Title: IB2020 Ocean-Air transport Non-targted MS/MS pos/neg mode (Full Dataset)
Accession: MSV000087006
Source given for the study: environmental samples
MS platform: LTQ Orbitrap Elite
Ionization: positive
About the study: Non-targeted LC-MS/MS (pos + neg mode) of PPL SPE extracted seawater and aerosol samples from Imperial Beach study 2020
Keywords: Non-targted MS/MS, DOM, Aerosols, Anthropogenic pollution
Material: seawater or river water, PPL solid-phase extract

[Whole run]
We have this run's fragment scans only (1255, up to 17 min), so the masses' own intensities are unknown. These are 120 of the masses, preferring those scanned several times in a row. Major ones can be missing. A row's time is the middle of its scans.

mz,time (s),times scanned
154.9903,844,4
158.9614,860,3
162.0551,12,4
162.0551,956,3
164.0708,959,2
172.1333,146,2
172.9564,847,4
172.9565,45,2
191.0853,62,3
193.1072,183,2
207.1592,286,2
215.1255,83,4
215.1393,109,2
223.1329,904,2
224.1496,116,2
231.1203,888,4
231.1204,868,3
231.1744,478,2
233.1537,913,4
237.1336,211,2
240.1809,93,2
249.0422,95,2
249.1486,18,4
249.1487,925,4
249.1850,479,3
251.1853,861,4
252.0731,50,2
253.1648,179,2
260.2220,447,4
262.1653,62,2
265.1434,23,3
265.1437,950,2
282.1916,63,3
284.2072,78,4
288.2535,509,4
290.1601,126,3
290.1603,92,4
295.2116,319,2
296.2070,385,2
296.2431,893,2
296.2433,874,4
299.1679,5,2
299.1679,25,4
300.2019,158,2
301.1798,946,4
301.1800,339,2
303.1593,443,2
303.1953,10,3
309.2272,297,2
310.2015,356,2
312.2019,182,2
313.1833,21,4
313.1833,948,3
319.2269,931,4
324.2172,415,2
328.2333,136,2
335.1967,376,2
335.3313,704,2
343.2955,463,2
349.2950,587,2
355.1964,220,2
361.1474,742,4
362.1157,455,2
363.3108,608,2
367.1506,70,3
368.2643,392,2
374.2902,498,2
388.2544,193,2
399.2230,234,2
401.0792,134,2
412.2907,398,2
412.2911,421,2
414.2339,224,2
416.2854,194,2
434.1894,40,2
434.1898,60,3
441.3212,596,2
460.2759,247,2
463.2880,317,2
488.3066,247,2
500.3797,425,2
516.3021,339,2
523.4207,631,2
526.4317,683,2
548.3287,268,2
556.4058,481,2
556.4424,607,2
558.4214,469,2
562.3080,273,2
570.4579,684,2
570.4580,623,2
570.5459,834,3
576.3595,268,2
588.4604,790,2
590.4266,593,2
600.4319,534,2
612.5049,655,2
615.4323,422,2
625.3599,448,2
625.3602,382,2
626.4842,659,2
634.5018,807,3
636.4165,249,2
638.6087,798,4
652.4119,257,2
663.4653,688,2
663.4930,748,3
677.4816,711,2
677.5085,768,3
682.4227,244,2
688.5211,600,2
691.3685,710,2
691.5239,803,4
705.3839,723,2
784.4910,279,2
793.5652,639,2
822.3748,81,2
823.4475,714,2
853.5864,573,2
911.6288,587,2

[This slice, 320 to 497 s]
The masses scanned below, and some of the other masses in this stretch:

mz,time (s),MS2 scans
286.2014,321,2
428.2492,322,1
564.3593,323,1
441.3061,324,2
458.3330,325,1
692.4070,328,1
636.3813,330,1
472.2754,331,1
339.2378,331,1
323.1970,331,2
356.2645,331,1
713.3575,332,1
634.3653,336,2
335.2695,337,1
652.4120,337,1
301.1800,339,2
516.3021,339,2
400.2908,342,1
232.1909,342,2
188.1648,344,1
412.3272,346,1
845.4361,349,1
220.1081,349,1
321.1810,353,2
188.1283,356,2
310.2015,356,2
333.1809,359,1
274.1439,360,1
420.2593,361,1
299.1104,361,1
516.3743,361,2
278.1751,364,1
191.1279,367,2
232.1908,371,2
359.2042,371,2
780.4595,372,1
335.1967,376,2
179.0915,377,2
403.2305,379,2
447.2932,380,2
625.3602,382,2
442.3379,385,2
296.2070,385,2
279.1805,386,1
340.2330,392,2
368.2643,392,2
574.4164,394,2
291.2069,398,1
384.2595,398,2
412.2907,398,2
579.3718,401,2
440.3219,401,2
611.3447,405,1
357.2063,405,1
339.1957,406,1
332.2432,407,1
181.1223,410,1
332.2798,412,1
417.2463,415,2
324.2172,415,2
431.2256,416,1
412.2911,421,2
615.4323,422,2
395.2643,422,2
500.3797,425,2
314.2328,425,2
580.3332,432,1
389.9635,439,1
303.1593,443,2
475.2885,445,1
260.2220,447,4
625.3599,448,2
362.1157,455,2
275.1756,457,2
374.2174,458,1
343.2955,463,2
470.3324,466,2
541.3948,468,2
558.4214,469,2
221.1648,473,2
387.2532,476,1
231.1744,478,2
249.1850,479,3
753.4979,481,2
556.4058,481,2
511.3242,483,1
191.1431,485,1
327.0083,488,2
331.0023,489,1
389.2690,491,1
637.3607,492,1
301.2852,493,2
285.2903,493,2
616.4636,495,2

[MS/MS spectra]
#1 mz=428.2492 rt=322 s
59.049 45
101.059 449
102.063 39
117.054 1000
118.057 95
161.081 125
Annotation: C18H38NO10+; most likely C18H34O10 as [M+NH4]+. No structure assigned.
Annotated peaks: 59.049 C3H7O+ | 101.059 C5H9O2+ | 117.054 C5H9O3+ | 161.081 C7H13O4+
Ranked candidates for C18H34O10 [M+NH4]+: 7% COC(=O)COCCOCCOCCOCCOCCOCCOCC(C)=O (in silico) | 6% CCOC(=O)CCOCCOCCOCCOCCOCCOCC(=O)OC | 87% something else

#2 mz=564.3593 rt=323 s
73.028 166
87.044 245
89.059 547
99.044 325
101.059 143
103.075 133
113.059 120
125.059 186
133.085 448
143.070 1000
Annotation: C24H54NO13+; most likely C24H50O13 as [M+NH4]+. No structure assigned.
Annotated peaks: 73.028 C3H5O2+ | 87.044 C4H7O2+ | 89.059 C4H9O2+ | 99.044 C5H7O2+ | 101.059 C5H9O2+ | 103.075 C5H11O2+ | 113.059 C6H9O2+ | 125.059 C7H9O2+ | 143.070 C7H11O3+
Ranked candidates for C24H50O13 [M+NH4]+: 20% dodecaethylene glycol, OCCOCCOCCOCCOCCOCCOCCOCCOCCOCCOCCOCCO | 80% something else

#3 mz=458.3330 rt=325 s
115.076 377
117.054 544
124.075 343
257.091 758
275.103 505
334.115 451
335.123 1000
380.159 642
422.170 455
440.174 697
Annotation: Best ion formula, uncertain: C21H48NO9+. This scan alone may not settle the call.

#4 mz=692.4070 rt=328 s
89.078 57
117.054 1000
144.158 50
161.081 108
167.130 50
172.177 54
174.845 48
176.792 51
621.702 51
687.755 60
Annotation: C30H62NO16+; most likely C30H58O16 as [M+NH4]+. No structure assigned. This scan alone may not settle the call.
Annotated peaks: 117.054 C5H9O3+
Ranked candidates for C30H58O16 [M+NH4]+: 27% CCOC(=O)CCOCCOCCOCCOCCOCCOCCOCCOCCOCCOCCOCCOCC(=O)OC | 7% COC(=O)CCOCCOCCOCCOCCOCCOCCOCCOCCOCCOCCOCCOCCC(=O)OC | 4% CCOC(=O)CCOCCOCCOCCOCCOCCOCCOCCOCCOCCOCCOCCOCCC(=O)O | 4% COC(=O)COCCOCCOCCOCCOCCOCCOCCOCCOCCOCCOCCOCCOCC1CO1 (in silico) | 58% something else

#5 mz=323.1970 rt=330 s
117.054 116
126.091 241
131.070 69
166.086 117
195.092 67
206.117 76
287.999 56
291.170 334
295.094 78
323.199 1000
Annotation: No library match. No formula scored well. Losses from the precursor: CH4O to 291.170. Fragments with one fitting formula: 166.086 C9H12NO2+, 131.070 C6H11O3+, 126.091 C7H12NO+, 117.054 C5H9O3+.

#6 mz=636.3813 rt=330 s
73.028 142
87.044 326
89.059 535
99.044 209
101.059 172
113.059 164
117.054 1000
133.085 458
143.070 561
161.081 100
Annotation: Best ion formula, uncertain: C27H58NO15+. The call may need more than this one scan.
Annotated peaks: 73.028 C3H5O2+ | 87.044 C4H7O2+ | 89.059 C4H9O2+ | 99.044 C5H7O2+ | 101.059 C5H9O2+ | 113.059 C6H9O2+ | 117.054 C5H9O3+ | 143.070 C7H11O3+ | 161.081 C7H13O4+
Ranked candidates for C27H54O15 [M+NH4]+: 8% O=C(O)CCOCCOCCOCCOCCOCCOCCOCCOCCOCCOCCOCCOCCO | 8% COC(=O)COCCOCCOCCOCCOCCOCCOCCOCCOCCOCCOCCOCCO | 84% something else

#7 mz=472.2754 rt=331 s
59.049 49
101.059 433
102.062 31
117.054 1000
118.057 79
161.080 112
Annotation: C20H42NO11+; most likely C20H38O11 as [M+NH4]+. No structure assigned.
Annotated peaks: 59.049 C3H7O+ | 101.059 C5H9O2+ | 117.054 C5H9O3+ | 161.080 C7H13O4+
Ranked candidates for C20H38O11 [M+NH4]+: 9% CCOC(=O)CCOCCOCCOCCOCCOCCOCCOCC(=O)OC | 5% COC(=O)COCCOCCOCCOCCOCCOCCOCCOCC(C)=O (in silico) | 3% COC(=O)CCCOCCOCCOCCOCCOCCOCCOCC(=O)OC (in silico) | 83% something else

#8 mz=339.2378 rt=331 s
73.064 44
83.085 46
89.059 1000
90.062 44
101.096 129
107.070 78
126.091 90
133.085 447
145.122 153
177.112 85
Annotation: Tentatively CCCCOCCOCCOCCOCCOCCOCCO (C16H34O7, [M+H]+).
Annotated peaks: 73.064 C4H9O+ | 83.085 C6H11+ | 89.059 C4H9O2+ | 101.096 C6H13O+ | 107.070 C4H11O3+ | 145.122 C8H17O2+ | 177.112 C8H17O4+
Ranked candidates for C16H34O7 [M+H]+: 65% CCCCOCCOCCOCCOCCOCCOCCO | 4% CCC(C)C(O)COCCOCCOCCOCCOCCO | 31% something else

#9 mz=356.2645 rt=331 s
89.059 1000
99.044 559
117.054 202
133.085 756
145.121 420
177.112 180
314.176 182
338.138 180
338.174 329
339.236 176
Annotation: Comes out with scan 8, and the two masses fit one molecule, C16H34O7, as [M+H]+ there and [M+NH4]+ here. So this ion is probably C16H38NO7+.
Annotated peaks: 89.059 C4H9O2+ | 99.044 C5H7O2+ | 117.054 C5H9O3+ | 145.121 C8H17O2+ | 177.112 C8H17O4+ | 339.236 C16H35O7+ (loss of NH3)
Ranked candidates for C16H34O7 [M+NH4]+: 31% CCCCOCCOCCOCCOCCOCCOCCO | 7% CC(C)COCCOCCOCCOCCOCCOCCO | 62% something else

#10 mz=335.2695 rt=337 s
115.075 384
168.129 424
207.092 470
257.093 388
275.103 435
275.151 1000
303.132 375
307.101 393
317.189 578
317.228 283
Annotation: Best ion formula, uncertain: C20H35N2O2+.

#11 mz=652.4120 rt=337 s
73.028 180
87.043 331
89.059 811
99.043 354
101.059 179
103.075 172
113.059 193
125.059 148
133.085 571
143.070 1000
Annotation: Tentatively HO-PEG14-OH, OCCOCCOCCOCCOCCOCCOCCOCCOCCOCCOCCOCCOCCOCCO or a related isomer (C28H58O15, [M+NH4]+).
Annotated peaks: 73.028 C3H5O2+ | 87.043 C4H7O2+ | 89.059 C4H9O2+ | 99.043 C5H7O2+ | 101.059 C5H9O2+ | 103.075 C5H11O2+ | 113.059 C6H9O2+ | 125.059 C7H9O2+ | 143.070 C7H11O3+

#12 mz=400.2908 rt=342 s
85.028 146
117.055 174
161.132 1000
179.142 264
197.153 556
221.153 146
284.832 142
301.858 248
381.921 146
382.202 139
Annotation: Tentatively CCCCOCCOCCOCCOCCOCCOCCOCCO (C18H38O8, [M+NH4]+). Likely class: Organooxygen compounds. This scan alone may not settle the call.
Annotated peaks: 85.028 C4H5O2+ | 117.055 C5H9O3+ | 161.132 C12H17+ | 179.142 C12H19O+ | 197.153 C12H21O2+
Ranked candidates for C18H38O8 [M+NH4]+: 67% CCCCOCCOCCOCCOCCOCCOCCOCCO | 33% something else

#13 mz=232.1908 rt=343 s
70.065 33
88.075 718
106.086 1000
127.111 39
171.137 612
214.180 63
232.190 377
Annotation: Likely N,N-bis(2-hydroxyethyl)octanamide, CCCCCCCC(=O)N(CCO)CCO (C12H25NO3, [M+H]+).
Annotated peaks: 88.075 C4H10NO+ | 106.086 C4H12NO2+ from *N(CCO)CCO | 171.137 C10H19O2+ (loss of C2H7NO) | 214.180 C12H24NO2+ (loss of H2O) | 232.190 precursor
Ranked candidates for C12H25NO3 [M+H]+: 78% N,N-bis(2-hydroxyethyl)octanamide, CCCCCCCC(=O)N(CCO)CCO | 22% something else

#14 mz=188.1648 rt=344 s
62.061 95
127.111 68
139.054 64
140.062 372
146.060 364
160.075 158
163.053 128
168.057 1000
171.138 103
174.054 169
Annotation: Best ion formula, uncertain: C10H22NO2+. The call may need more than this one scan.

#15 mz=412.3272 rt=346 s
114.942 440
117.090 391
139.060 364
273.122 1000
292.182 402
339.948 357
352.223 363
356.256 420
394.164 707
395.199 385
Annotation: The ion is C20H46NO7+. This scan alone may not settle the call.

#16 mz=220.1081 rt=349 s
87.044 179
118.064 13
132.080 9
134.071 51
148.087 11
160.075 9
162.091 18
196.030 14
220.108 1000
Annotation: C11H14N3O2+; most likely C11H13N3O2 as [M+H]+. No structure assigned.
Annotated peaks: 87.044 C4H7O2+ | 118.064 C8H8N+ | 132.080 C9H10N+ (loss of C2H4N2O2) | 134.071 C7H8N3+ (loss of C4H6O2) | 148.087 C8H10N3+ (loss of C3H4O2) | 160.075 C10H10NO+ (loss of CH4N2O) | 162.091 C10H12NO+ (loss of CH2N2O) | 220.108 precursor

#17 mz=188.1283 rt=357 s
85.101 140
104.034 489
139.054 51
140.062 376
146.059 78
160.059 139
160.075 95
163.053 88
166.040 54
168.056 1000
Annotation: C9H18NO3+; most likely C9H17NO3 as [M+H]+. No structure assigned.

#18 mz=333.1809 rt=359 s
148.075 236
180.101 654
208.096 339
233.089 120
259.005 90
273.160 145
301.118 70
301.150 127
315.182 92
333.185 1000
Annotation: C18H25N2O4+; most likely C18H24N2O4 as [M+H]+. No structure assigned. This scan alone may not settle the call.
Annotated peaks: 148.075 C9H10NO+ | 180.101 C10H14NO2+ | 208.096 C11H14NO3+ | 273.160 C16H21N2O2+ (loss of C2H4O2)

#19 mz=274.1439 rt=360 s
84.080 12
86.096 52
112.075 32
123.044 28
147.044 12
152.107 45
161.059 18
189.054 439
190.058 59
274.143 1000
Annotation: Tentatively O=C(C=CC=Cc1ccc(O)c(O)c1)N1CCCCC1 (C16H19NO3, [M+H]+). Likely class: Piperidines.
Annotated peaks: 86.096 C5H12N+ | 112.075 C6H10NO+ | 123.044 C7H7O2+ | 152.107 C9H14NO+ | 161.059 C10H9O2+ | 189.054 C11H9O3+ (loss of C5H11N) | 274.143 precursor
Ranked candidates for C16H19NO3 [M+H]+: 66% O=C(C=CC=Cc1ccc(O)c(O)c1)N1CCCCC1 | 34% something else

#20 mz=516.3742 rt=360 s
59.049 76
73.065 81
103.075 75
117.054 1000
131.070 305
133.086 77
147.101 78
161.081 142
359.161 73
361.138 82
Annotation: C24H54NO10+; most likely C24H50O10 as [M+NH4]+. No structure assigned.
Annotated peaks: 59.049 C3H7O+ | 73.065 C4H9O+ | 103.075 C5H11O2+ | 117.054 C5H9O3+ | 131.070 C6H11O3+ | 147.101 C7H15O3+ | 161.081 C7H13O4+

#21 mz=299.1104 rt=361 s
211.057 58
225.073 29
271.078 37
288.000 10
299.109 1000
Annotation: Best structure, with high confidence: Triethyl citrate, CCOC(=O)CC(O)(CC(=O)OCC)C(=O)OCC (C12H20O7, [M+Na]+). Likely class: Carboxylic acids and derivatives.
Annotated peaks: 211.057 C8H12NaO5+ (loss of C4H8O2) | 225.073 C9H14NaO5+ (loss of C3H6O2) | 271.078 C10H16NaO7+ (loss of C2H4) | 299.109 precursor
Ranked candidates for C12H20O7 [M+Na]+: 93% Triethyl citrate, CCOC(=O)CC(O)(CC(=O)OCC)C(=O)OCC | 7% something else

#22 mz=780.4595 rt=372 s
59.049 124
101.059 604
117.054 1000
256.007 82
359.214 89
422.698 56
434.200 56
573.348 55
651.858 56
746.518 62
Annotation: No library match. No formula scored well. Fragments with one fitting formula: 117.054 C5H9O3+, 101.059 C5H9O2+, 59.049 C3H7O+.

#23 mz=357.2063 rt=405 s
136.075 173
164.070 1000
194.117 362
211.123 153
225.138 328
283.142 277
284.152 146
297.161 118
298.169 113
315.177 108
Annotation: Best ion formula, uncertain: C22H29O4+. This ion alone may not settle the call.

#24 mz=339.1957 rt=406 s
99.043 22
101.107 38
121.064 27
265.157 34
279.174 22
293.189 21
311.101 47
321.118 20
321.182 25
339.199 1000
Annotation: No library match. No formula scored well. Losses from the precursor: CH2O2 to 293.189, C2H4O2 to 279.174. Fragments with one fitting formula: 101.107 C5H13N2+, 99.043 C5H7O2+.

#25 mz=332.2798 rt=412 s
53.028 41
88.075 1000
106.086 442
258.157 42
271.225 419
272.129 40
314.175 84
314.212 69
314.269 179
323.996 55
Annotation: C18H38NO4+; most likely C18H37NO4 as [M+H]+. No structure assigned. This scan alone may not settle the call.
Annotated peaks: 88.075 C4H10NO+ | 106.086 C4H12NO2+ | 271.225 C16H31O3+ (loss of C2H7NO)

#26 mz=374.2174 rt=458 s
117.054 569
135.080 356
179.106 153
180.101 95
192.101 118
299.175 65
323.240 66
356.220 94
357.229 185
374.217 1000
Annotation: Best ion formula, uncertain: C18H32NO7+.
Annotated peaks: 117.054 C5H9O3+ | 135.080 C9H11O+ | 179.106 C11H15O2+ | 180.101 C10H14NO2+ | 192.101 C11H14NO2+ | 374.217 precursor

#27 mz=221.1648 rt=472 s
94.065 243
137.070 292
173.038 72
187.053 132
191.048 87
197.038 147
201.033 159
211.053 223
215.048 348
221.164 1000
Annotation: The ion is C13H21N2O+. This scan alone may not settle the call.

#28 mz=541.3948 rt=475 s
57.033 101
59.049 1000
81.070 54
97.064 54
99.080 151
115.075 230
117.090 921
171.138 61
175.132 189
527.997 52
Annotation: Putatively PPG (9) (C27H56O10, [M+H]+): CC(O)COC(C)COC(C)COC(C)COC(C)COC(C)COC(C)COC(C)COC(C)CO.
Annotated peaks: 57.033 C3H5O+ | 59.049 C3H7O+ | 99.080 C6H11O+ | 115.075 C6H11O2+ | 117.090 C6H13O2+ | 175.132 C9H19O3+

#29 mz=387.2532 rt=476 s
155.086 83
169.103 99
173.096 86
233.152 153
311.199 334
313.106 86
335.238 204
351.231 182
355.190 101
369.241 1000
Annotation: C24H35O4+; most likely C24H34O4 as [M+H]+. No structure assigned.
Annotated peaks: 173.096 C12H13O+ | 233.152 C15H21O2+ | 311.199 C21H27O2+ (loss of C3H8O2) | 351.231 C24H31O2+ (loss of 2 H2O) | 369.241 C24H33O3+ (loss of H2O)
Ranked candidates for C24H34O4 [M+H]+: 37% 12alpha-hydroxy-3-oxochola-4,6-dien-24-oate, CC(CCC(=O)O)C1CCC2C3C=CC4=CC(=O)CCC4(C)C3CC(O)C12C | 63% something else

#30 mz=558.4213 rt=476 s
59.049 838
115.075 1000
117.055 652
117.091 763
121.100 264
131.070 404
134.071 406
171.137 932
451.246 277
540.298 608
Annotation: Comes out with scan 28, and the two masses fit one molecule, C27H56O10, as [M+H]+ there and [M+NH4]+ here. Tentatively PPG (9), CC(O)COC(C)COC(C)COC(C)COC(C)COC(C)COC(C)COC(C)COC(C)CO (C27H56O10, [M+NH4]+). This scan alone may not settle the call.
Annotated peaks: 59.049 C3H7O+ | 115.075 C6H11O2+ | 117.055 C5H9O3+ | 117.091 C6H13O2+ | 121.100 C9H13+ | 131.070 C6H11O3+ | 134.071 C9H10O+• | 171.137 C10H19O2+
Ranked candidates for C27H56O10 [M+NH4]+: 65% PPG (9), CC(O)COC(C)COC(C)COC(C)COC(C)COC(C)COC(C)COC(C)COC(C)CO | 35% something else

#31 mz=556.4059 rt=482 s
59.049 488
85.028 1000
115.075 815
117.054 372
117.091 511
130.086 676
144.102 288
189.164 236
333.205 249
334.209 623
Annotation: The ion is C27H58NO10+. This scan alone may not settle the call.
Annotated peaks: 59.049 C3H7O+ | 85.028 C4H5O2+ | 115.075 C6H11O2+ | 117.054 C5H9O3+ | 117.091 C6H13O2+ | 189.164 C14H21+

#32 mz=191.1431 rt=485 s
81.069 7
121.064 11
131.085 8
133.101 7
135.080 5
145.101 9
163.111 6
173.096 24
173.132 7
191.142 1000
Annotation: The ion is C13H19O+.
Annotated peaks: 81.069 C6H9+ | 121.064 C8H9O+ (loss of C5H10) | 131.085 C10H11+ (loss of C3H8O) | 135.080 C9H11O+ (loss of C4H8) | 145.101 C11H13+ (loss of C2H6O) | 163.111 C11H15O+ (loss of C2H4) | 173.132 C13H17+ (loss of H2O) | 191.142 precursor

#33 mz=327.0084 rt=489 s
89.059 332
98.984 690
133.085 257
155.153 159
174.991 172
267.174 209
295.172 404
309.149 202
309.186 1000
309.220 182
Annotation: Best ion formula, uncertain: C9H19Cl3O4P+. This scan alone may not settle the call.

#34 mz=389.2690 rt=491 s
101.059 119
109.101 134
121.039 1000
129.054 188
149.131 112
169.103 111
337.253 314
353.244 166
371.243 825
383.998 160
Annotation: Best ion formula, uncertain: C24H37O4+.

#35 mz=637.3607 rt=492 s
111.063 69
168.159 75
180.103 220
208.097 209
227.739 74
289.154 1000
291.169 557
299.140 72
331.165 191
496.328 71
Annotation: Best ion formula, uncertain: C35H49N4O7+. This scan alone may not settle the call.
Annotated peaks: 289.154 C16H21N2O3+ | 291.169 C16H23N2O3+

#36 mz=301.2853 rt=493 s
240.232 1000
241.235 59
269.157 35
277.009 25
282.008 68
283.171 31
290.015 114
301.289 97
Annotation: C17H37N2O2+; most likely C17H36N2O2 as [M+H]+. No structure assigned.
Annotated peaks: 240.232 C15H30NO+ (loss of C2H7NO)
Ranked candidates for C17H36N2O2 [M+H]+: 40% lauramidopropyl dimethylamine oxide, CCCCCCCCCCCC(=O)NCCC[N+](C)(C)[O-] | 60% something else

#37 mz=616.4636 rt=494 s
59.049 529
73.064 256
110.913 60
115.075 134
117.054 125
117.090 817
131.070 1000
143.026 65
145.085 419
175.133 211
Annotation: Tentatively PPG (10), CC(O)COC(C)COC(C)COC(C)COC(C)COC(C)COC(C)COC(C)COC(C)COC(C)CO (C30H62O11, [M+NH4]+).
Annotated peaks: 59.049 C3H7O+ | 73.064 C4H9O+ | 115.075 C6H11O2+ | 117.054 C5H9O3+ | 117.090 C6H13O2+ | 131.070 C6H11O3+ | 145.085 C7H13O3+ | 175.133 C9H19O3+
Ranked candidates for C30H62O11 [M+NH4]+: 53% PPG (10), CC(O)COC(C)COC(C)COC(C)COC(C)COC(C)COC(C)COC(C)COC(C)COC(C)CO | 47% something else

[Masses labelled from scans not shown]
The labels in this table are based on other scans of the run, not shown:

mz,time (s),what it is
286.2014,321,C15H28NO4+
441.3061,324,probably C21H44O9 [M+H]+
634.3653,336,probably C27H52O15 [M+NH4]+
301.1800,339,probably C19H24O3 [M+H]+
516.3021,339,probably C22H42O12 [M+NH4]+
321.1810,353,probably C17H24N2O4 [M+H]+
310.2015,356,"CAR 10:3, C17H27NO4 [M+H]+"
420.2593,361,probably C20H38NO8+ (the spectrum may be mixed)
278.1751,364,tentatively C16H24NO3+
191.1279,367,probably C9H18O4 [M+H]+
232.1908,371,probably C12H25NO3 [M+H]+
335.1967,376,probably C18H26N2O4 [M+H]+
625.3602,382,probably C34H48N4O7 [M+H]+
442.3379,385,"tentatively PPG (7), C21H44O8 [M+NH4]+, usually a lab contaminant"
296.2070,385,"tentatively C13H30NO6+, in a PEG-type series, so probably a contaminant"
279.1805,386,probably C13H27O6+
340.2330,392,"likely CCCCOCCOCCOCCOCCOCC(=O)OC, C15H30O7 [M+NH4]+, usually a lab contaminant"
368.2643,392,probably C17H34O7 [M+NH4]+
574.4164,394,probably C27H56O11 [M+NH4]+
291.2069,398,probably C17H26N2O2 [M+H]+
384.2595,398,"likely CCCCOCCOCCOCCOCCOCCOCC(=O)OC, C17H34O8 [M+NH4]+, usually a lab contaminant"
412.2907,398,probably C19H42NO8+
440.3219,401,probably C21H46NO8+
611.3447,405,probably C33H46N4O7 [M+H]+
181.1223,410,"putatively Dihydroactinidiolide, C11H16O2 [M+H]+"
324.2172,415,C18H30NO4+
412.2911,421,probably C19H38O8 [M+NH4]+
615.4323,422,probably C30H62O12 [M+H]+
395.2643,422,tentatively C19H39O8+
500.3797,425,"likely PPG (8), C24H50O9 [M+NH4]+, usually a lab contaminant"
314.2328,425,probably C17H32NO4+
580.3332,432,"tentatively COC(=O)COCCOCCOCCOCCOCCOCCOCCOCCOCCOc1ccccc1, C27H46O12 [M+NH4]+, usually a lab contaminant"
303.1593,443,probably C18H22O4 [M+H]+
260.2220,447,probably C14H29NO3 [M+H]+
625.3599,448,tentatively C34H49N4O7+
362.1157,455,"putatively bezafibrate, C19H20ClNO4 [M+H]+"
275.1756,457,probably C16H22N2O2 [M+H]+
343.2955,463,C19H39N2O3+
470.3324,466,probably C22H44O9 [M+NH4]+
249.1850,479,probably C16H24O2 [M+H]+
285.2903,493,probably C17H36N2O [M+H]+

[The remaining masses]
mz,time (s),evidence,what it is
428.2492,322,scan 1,probably C18H34O10 [M+NH4]+
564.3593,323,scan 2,probably C24H50O13 [M+NH4]+
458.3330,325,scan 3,tentatively C21H48NO9+
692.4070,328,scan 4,probably C30H58O16 [M+NH4]+
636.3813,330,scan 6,tentatively C27H58NO15+
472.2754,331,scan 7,probably C20H38O11 [M+NH4]+
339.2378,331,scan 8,"tentatively CCCCOCCOCCOCCOCCOCCOCCO, C16H34O7 [M+H]+, usually a lab contaminant"
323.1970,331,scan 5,unlabelled
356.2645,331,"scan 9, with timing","probably [M+NH4]+ of the molecule that gives 339.2378 (tentatively CCCCOCCOCCOCCOCCOCCOCCO), usually a lab contaminant"
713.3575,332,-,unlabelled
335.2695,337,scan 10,tentatively C20H35N2O2+
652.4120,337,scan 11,"tentatively HO-PEG14-OH or an isomer, C28H58O15 [M+NH4]+, usually a lab contaminant"
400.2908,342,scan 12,"tentatively CCCCOCCOCCOCCOCCOCCOCCOCCO, C18H38O8 [M+NH4]+, usually a lab contaminant"
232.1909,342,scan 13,"likely N,N-bis(2-hydroxyethyl)octanamide, C12H25NO3 [M+H]+, usually a lab contaminant"
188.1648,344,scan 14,tentatively C10H22NO2+
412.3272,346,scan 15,probably C20H46NO7+
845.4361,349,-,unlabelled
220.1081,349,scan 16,probably C11H13N3O2 [M+H]+
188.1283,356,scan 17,probably C9H17NO3 [M+H]+
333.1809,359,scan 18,probably C18H24N2O4 [M+H]+
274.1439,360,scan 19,"tentatively O=C(C=CC=Cc1ccc(O)c(O)c1)N1CCCCC1, C16H19NO3 [M+H]+"
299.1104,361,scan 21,"Triethyl citrate, C12H20O7 [M+Na]+, usually a lab contaminant"
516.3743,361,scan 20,probably C24H50O10 [M+NH4]+
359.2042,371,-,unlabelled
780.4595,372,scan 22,unlabelled
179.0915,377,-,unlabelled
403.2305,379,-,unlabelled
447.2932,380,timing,"probably [M+Na]+ of the molecule that gives 442.3379 (tentatively PPG (7)), usually a lab contaminant"
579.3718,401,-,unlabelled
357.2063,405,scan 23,tentatively C22H29O4+
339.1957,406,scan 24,unlabelled
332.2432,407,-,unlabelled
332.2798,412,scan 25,probably C18H37NO4 [M+H]+
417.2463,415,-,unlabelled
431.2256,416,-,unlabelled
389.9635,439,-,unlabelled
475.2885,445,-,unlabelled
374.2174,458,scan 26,tentatively C18H32NO7+
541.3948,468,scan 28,"putatively PPG (9), C27H56O10 [M+H]+, usually a lab contaminant"
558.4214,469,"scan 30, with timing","probably [M+NH4]+ of the molecule that gives 541.3948 (putatively PPG (9)), usually a lab contaminant"
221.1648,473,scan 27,probably C13H21N2O+
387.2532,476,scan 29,probably C24H34O4 [M+H]+
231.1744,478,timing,probably [M+H-H2O]+ of the molecule that gives 249.1850 (C16H24O2)
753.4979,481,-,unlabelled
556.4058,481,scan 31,probably C27H58NO10+
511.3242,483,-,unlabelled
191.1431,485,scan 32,C13H19O+
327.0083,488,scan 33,tentatively C9H19Cl3O4P+
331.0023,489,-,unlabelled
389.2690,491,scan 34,tentatively C24H37O4+
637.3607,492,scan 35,tentatively C35H49N4O7+
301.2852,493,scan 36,probably C17H36N2O2 [M+H]+
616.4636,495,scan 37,"tentatively PPG (10), C30H62O11 [M+NH4]+, usually a lab contaminant"

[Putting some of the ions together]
- At 331 s, 2 masses probably come from one molecule, tentatively CCCCOCCOCCOCCOCCOCCOCCO (C16H34O7), usually a lab contaminant: 339.2378 [M+H]+ and 356.2645 [M+NH4]+.
- At 385 s, 2 masses probably come from one molecule, tentatively PPG (7) (C21H44O8), usually a lab contaminant: 442.3379 [M+NH4]+ and 447.2932 [M+Na]+.
- At 468 s, 2 masses probably come from one molecule, putatively PPG (9) (C27H56O10), usually a lab contaminant: 541.3948 [M+H]+ and 558.4214 [M+NH4]+.
- At 479 s, 2 masses probably come from one molecule, C16H24O2: 249.1850 [M+H]+ and 231.1744 [M+H-H2O]+.